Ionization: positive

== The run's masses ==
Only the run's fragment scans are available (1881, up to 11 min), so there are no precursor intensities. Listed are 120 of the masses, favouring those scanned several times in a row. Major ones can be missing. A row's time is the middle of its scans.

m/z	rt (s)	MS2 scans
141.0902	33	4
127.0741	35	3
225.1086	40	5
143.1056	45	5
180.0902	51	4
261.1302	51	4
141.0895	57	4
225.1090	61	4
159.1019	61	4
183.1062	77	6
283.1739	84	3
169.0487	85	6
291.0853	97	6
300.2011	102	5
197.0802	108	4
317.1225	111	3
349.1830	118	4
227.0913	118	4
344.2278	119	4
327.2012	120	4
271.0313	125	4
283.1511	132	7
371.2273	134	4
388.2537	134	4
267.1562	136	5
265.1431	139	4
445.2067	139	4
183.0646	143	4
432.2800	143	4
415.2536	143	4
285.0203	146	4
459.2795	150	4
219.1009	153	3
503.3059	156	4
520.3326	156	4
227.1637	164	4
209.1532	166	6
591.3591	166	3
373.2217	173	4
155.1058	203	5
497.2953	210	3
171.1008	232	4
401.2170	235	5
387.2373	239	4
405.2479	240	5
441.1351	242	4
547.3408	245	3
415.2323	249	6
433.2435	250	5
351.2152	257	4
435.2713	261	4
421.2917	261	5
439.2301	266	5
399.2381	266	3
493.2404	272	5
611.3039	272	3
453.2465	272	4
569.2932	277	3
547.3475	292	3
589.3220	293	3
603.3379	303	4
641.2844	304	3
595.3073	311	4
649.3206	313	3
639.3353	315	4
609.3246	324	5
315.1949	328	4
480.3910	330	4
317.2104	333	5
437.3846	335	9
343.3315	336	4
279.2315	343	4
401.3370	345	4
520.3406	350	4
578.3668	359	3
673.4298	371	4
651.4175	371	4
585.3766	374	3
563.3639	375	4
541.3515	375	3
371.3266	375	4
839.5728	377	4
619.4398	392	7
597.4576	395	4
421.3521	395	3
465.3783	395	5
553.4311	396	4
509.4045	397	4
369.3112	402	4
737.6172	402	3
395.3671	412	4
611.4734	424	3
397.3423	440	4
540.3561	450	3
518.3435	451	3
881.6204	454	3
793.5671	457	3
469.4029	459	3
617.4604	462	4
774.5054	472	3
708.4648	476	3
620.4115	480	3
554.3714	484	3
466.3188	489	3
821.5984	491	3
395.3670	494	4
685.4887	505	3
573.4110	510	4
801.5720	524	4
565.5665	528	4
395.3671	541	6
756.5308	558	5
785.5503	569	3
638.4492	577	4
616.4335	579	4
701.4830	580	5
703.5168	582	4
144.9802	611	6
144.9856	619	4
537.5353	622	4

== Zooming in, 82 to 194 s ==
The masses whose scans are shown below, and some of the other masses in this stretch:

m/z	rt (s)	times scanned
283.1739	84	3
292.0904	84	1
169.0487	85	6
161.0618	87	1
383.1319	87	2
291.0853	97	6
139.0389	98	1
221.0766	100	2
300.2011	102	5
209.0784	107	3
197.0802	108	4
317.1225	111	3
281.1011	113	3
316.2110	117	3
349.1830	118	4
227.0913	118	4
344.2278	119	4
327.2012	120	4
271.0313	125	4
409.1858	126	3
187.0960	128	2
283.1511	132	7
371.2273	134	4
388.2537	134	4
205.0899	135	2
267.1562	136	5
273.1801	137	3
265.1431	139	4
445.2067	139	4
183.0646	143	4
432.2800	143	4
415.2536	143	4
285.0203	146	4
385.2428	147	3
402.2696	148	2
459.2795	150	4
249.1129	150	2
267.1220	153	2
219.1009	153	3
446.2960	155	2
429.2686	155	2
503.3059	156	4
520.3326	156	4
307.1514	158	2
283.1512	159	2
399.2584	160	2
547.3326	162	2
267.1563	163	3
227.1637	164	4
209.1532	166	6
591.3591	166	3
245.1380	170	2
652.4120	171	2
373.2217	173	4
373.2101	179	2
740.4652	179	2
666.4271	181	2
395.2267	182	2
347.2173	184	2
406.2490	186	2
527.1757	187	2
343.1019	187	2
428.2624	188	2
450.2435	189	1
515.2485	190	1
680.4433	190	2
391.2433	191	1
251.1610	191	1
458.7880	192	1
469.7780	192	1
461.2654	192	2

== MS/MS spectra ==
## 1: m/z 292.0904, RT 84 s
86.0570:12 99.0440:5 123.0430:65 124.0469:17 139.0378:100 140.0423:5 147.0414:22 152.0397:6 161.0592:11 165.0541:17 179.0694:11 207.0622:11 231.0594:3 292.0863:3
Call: Ion formula probably C15H15O6+. The selected precursor is its M+1 isotope peak. Estimated probability 0.71.

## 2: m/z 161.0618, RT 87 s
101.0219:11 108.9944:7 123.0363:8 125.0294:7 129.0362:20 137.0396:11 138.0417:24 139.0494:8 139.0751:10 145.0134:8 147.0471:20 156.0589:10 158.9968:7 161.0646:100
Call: Formula: undetermined. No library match.

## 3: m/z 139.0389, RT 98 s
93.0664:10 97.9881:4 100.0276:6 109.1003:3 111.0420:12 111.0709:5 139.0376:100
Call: Ion formula probably C7H7O3+.

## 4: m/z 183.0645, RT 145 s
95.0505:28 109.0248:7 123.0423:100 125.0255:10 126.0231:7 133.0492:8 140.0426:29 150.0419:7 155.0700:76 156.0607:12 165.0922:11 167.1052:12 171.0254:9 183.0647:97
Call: Composition C9H11O4+; not identified further. A better scan would help confirm this.

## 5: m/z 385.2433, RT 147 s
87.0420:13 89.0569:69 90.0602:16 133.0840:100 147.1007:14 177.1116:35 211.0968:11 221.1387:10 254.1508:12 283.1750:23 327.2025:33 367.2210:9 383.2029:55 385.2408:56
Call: Likely formula C17H36O9 ([M+H]+, ion C17H37O9+). Some main peaks are unassigned, so the spectrum may be mixed.

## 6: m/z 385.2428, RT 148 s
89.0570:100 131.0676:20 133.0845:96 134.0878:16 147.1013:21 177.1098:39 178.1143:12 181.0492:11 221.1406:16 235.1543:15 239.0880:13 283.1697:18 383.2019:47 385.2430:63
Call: Likely formula C17H36O9 ([M+H]+, ion C17H37O9+). Some main peaks are unassigned, so the spectrum may be mixed.

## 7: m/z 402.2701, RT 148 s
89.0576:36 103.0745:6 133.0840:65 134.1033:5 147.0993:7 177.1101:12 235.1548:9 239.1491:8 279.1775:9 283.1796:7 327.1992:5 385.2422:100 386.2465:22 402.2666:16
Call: Elutes with scan 5, and the two masses fit one molecule, C17H36O9, as [M+H]+ there and [M+NH4]+ here. So this ion is probably C17H40NO9+.

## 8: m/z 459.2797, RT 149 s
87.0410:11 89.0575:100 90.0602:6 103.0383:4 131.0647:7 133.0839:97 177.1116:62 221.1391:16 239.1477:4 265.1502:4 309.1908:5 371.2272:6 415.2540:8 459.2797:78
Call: Composition C20H43O11+; not identified further. A better scan would help confirm this. Some main peaks are unassigned, so the spectrum may be mixed.

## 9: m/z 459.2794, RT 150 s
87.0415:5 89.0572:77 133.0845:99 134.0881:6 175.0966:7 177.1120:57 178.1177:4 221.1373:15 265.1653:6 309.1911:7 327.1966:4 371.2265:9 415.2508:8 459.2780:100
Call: Composition C20H43O11+; not identified further. Estimated probability 0.98. Likely class: Organooxygen compounds. A better scan would help confirm this.
Fragment ions:
  m/z 133.0845 C6H13O3+
  m/z 221.1373 C10H21O5+
  m/z 371.2265 C16H35O9+ (C4H8O2 lost)
  m/z 415.2508 C18H39O10+ (C2H4O lost)
  m/z 459.2780 C20H43O11+ precursor

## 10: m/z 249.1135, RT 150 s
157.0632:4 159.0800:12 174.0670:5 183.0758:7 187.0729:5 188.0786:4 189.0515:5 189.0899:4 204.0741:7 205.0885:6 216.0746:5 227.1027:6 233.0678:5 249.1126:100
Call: Formula: undetermined. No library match.

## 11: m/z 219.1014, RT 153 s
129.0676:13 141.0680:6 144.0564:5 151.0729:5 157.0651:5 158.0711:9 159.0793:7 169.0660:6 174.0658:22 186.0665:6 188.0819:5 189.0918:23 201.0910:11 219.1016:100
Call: Composition C13H15O3+; not identified further.

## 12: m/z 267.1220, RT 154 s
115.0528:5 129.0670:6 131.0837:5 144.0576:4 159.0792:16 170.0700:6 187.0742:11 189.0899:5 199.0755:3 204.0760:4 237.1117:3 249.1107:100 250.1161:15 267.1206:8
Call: Likely formula C14H18O5 ([M+H]+, ion C14H19O5+). A better scan would help confirm this. Estimated probability 0.91.
Fragment ions:
  m/z 115.0528 C9H7+ (C5H12O5 lost)
  m/z 159.0792 C11H11O+ (C3H8O4 lost)
  m/z 187.0742 C12H11O2+
  m/z 189.0899 C12H13O2+ (C2H6O3 lost)
  m/z 249.1107 C14H17O4+ (H2O lost)
  m/z 267.1206 C14H19O5+ precursor

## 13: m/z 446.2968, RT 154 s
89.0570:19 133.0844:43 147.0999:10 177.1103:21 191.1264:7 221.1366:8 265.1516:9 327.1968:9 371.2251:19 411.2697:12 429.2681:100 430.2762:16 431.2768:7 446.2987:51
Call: Losses from the precursor: NH3 to 429.2681. Formula: undetermined. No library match.

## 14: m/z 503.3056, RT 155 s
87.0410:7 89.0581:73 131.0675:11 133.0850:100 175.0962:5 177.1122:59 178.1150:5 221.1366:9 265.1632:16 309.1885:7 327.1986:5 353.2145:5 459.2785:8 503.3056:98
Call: Likely undecaethylene glycol, OCCOCCOCCOCCOCCOCCOCCOCCOCCOCCOCCO (C22H46O12, [M+H]+). Estimated probability 0.78. Likely class: Organooxygen compounds. A better scan would help confirm this.
Structure candidates for C22H46O12 [M+H]+, most likely first:
  undecaethylene glycol, OCCOCCOCCOCCOCCOCCOCCOCCOCCOCCOCCO: 78%
  something else: 22%
Fragment ions:
  m/z 133.0850 C6H13O3+
  m/z 175.0962 C8H15O4+
  m/z 221.1366 C10H21O5+
  m/z 265.1632 C12H25O6+
  m/z 309.1885 C14H29O7+ (C8H18O5 lost)
  m/z 327.1986 C14H31O8+ (C8H16O4 lost)
  m/z 353.2145 C16H33O8+ (C6H14O4 lost)
  m/z 459.2785 C20H43O11+ (C2H4O lost)
  m/z 503.3056 C22H47O12+ precursor

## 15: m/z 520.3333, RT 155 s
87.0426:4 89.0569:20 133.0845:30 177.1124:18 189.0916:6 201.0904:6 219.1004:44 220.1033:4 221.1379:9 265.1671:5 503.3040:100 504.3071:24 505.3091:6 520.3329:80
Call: Elutes with scan 14, and the two masses fit one molecule, C22H46O12, as [M+H]+ there and [M+NH4]+ here. Likely undecaethylene glycol, OCCOCCOCCOCCOCCOCCOCCOCCOCCOCCOCCO (C22H46O12, [M+NH4]+). Estimated probability 0.83. Likely class: Organooxygen compounds.
Structure candidates for C22H46O12 [M+NH4]+, most likely first:
  undecaethylene glycol, OCCOCCOCCOCCOCCOCCOCCOCCOCCOCCOCCO: 83%
  something else: 17%
Fragment ions:
  m/z 87.0426 C4H7O2+
  m/z 133.0845 C6H13O3+
  m/z 201.0904 C13H13O2+
  m/z 219.1004 C13H15O3+
  m/z 221.1379 C10H21O5+
  m/z 503.3040 C22H47O12+ (NH3 lost)
  m/z 520.3329 C22H50NO12+ precursor

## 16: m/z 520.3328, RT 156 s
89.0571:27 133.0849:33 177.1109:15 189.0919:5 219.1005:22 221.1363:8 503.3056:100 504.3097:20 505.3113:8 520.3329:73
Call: Comes out with scan 14, and together they fit one molecule, C22H46O12, as [M+H]+ there and [M+NH4]+ here. Likely undecaethylene glycol, OCCOCCOCCOCCOCCOCCOCCOCCOCCOCCOCCO (C22H46O12, [M+NH4]+). Estimated probability 0.85. Likely class: Organooxygen compounds.
Structure candidates for C22H46O12 [M+NH4]+, most likely first:
  undecaethylene glycol, OCCOCCOCCOCCOCCOCCOCCOCCOCCOCCOCCO: 85%
  something else: 15%
Fragment ions:
  m/z 133.0849 C6H13O3+
  m/z 219.1005 C13H15O3+
  m/z 221.1363 C10H21O5+
  m/z 503.3056 C22H47O12+ (NH3 lost)
  m/z 520.3329 C22H50NO12+ precursor

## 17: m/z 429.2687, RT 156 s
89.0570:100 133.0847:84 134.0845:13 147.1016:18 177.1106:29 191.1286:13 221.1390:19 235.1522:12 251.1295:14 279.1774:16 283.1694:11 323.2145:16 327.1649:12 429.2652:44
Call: Composition C19H41O10+; not identified further.

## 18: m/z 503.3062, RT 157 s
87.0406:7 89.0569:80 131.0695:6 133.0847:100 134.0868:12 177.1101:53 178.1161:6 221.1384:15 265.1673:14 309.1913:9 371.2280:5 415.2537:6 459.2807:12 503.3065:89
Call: Composition C22H47O12+; not identified further. A better scan would help confirm this.

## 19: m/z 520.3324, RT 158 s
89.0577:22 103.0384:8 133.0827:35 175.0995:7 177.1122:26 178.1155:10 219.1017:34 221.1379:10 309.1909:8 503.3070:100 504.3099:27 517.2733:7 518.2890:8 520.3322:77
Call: Elutes with scan 14, and the two masses fit one molecule, C22H46O12, as [M+H]+ there and [M+NH4]+ here. That would make the ion C22H50NO12+.

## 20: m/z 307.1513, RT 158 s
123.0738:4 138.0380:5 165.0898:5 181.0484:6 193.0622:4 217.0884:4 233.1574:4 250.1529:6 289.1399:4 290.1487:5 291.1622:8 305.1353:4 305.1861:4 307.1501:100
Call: Ion formula probably C15H24NaO5+.

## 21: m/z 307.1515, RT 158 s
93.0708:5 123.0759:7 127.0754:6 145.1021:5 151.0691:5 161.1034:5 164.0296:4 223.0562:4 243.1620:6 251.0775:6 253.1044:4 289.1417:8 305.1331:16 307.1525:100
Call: Low-mass fragments fit 127.0754 C7H11O2+. Formula: undetermined. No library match.

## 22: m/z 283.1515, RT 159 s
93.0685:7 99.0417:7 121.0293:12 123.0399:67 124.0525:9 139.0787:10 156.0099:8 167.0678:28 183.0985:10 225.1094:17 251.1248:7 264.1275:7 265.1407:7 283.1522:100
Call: Losses from the precursor: H2O to 265.1407, CH4O to 251.1248. Formula: undetermined. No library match.

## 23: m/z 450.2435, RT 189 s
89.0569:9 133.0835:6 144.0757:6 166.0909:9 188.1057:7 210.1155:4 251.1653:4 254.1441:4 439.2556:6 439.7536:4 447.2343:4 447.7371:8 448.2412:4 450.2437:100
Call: Low-mass fragments fit 144.0757 C5H10N3O2+. Formula: undetermined. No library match.

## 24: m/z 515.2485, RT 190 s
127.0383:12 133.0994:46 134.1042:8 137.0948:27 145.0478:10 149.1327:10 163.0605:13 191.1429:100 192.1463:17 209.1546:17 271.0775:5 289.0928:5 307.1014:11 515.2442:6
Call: Composition C25H39O11+; not identified further. A better scan would help confirm this. Estimated probability 0.95.
Fragment ions:
  m/z 127.0383 C6H7O3+
  m/z 137.0948 C9H13O+
  m/z 149.1327 C11H17+
  m/z 191.1429 C13H19O+
  m/z 307.1014 C12H19O9+

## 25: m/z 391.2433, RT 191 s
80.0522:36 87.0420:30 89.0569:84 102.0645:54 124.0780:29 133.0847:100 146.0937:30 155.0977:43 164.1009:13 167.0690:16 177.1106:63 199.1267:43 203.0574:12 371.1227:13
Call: Formula: undetermined. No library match.

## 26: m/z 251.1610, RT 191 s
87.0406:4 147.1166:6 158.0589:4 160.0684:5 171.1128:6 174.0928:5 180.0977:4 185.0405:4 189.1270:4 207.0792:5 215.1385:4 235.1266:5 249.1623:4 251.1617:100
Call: Ion formula probably C13H24NaO3+. A better scan would help confirm this.

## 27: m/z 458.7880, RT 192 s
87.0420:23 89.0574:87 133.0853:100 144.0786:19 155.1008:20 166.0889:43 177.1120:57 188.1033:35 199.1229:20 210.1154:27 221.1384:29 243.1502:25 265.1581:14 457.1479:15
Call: Low-mass fragments fit 133.0853 C6H13O3+. Often a marker: 133.0853 (polyethylene glycol unit); isomers are possible. Formula: undetermined. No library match.

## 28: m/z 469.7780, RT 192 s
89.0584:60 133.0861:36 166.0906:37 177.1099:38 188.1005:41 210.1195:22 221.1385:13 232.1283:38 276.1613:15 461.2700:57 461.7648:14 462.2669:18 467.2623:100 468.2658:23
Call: Formula: undetermined. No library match.

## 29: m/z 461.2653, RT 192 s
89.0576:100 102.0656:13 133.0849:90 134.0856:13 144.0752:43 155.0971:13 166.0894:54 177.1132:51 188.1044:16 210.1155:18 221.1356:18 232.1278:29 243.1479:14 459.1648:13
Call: Low-mass fragments fit 102.0656 C3H8N3O+. Formula: undetermined. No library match.

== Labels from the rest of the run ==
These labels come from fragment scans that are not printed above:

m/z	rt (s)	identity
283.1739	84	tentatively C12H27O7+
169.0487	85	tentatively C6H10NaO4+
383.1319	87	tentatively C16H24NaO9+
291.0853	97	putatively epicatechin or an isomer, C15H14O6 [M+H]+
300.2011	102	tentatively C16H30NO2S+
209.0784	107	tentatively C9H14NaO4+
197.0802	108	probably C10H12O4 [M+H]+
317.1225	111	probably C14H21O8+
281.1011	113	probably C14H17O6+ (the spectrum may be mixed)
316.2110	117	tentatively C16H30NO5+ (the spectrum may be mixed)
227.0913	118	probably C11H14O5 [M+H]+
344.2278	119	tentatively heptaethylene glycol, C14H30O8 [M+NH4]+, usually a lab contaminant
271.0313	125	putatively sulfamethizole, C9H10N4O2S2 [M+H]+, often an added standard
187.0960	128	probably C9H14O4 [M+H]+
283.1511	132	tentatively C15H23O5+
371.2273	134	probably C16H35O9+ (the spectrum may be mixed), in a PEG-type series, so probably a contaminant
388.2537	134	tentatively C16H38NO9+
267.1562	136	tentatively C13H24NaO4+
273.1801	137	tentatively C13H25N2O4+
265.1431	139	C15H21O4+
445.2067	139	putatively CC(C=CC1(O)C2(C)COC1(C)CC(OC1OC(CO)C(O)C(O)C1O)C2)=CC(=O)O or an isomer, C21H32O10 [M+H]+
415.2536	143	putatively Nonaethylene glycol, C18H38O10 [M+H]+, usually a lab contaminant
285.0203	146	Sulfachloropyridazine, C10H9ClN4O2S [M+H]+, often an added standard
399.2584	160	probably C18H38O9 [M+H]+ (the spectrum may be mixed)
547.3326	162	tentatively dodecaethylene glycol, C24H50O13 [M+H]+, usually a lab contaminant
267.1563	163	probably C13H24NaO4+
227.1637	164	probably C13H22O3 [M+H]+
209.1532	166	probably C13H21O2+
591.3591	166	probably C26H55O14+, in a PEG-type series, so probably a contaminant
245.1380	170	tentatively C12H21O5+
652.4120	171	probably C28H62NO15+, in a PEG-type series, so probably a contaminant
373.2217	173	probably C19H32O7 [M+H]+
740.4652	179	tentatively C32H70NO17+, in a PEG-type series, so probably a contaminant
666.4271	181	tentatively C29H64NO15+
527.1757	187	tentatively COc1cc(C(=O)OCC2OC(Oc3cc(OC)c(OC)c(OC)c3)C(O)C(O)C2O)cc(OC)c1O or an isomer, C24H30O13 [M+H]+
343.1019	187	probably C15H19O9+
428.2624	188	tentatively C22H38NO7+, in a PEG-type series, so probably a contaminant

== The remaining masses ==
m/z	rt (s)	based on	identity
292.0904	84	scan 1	perhaps an isotope peak of C15H15O6+
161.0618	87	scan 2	unlabelled
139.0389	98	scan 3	tentatively C7H7O3+
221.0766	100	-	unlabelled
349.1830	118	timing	probably [M+Na]+ of the molecule that gives 344.2278 (tentatively heptaethylene glycol), usually a lab contaminant
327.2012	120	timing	probably [M+H]+ of the molecule that gives 344.2278 (tentatively heptaethylene glycol), usually a lab contaminant
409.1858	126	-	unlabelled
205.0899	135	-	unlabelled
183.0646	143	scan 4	probably C9H11O4+
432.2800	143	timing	probably [M+NH4]+ of the molecule that gives 415.2536 (putatively Nonaethylene glycol), usually a lab contaminant
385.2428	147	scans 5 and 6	probably C17H36O9 [M+H]+ (the spectrum may be mixed)
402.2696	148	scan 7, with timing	probably [M+NH4]+ of the molecule that gives 385.2428 (C17H36O9)
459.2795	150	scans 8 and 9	probably C20H43O11+ (the spectrum may be mixed), in a PEG-type series, so probably a contaminant
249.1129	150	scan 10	unlabelled
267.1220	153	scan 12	probably C14H18O5 [M+H]+
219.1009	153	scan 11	probably C13H15O3+
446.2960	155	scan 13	unlabelled
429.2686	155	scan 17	probably C19H41O10+
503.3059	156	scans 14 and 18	likely undecaethylene glycol, C22H46O12 [M+H]+, usually a lab contaminant
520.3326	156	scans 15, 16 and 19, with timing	probably [M+NH4]+ of the molecule that gives 503.3059 (likely undecaethylene glycol), usually a lab contaminant
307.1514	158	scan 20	tentatively C15H24NaO5+
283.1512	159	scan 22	unlabelled
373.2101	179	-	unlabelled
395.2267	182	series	likely a PEG-type polymer or detergent, in a series 44.026 Da apart in neutral mass
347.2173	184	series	likely a PEG-type polymer or detergent, in a series 44.026 Da apart in neutral mass
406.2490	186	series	likely a PEG-type polymer or detergent, in a series 44.026 Da apart in neutral mass
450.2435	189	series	likely a PEG-type polymer or detergent, in a series 44.026 Da apart in neutral mass
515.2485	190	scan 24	probably C25H39O11+
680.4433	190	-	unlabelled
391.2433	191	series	likely a PEG-type polymer or detergent, in a series 44.026 Da apart in neutral mass
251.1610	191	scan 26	tentatively C13H24NaO3+
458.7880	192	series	likely a PEG-type polymer or detergent, in a series 44.026 Da apart in neutral mass
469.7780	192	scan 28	unlabelled
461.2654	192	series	likely a PEG-type polymer or detergent, in a series 44.026 Da apart in neutral mass

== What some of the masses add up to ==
- At 119 s, 3 masses probably come from one molecule, tentatively heptaethylene glycol (C14H30O8), usually a lab contaminant: 344.2278 [M+NH4]+, 327.2012 [M+H]+ and 349.1830 [M+Na]+.
- At 143 s, 2 masses probably come from one molecule, putatively Nonaethylene glycol (C18H38O10), usually a lab contaminant: 415.2536 [M+H]+ and 432.2800 [M+NH4]+.
- At 147 s, 2 masses probably come from one molecule, C17H36O9: 385.2428 [M+H]+ and 402.2696 [M+NH4]+.
- At 156 s, 2 masses probably come from one molecule, likely undecaethylene glycol (C22H46O12), usually a lab contaminant: 503.3059 [M+H]+ and 520.3326 [M+NH4]+.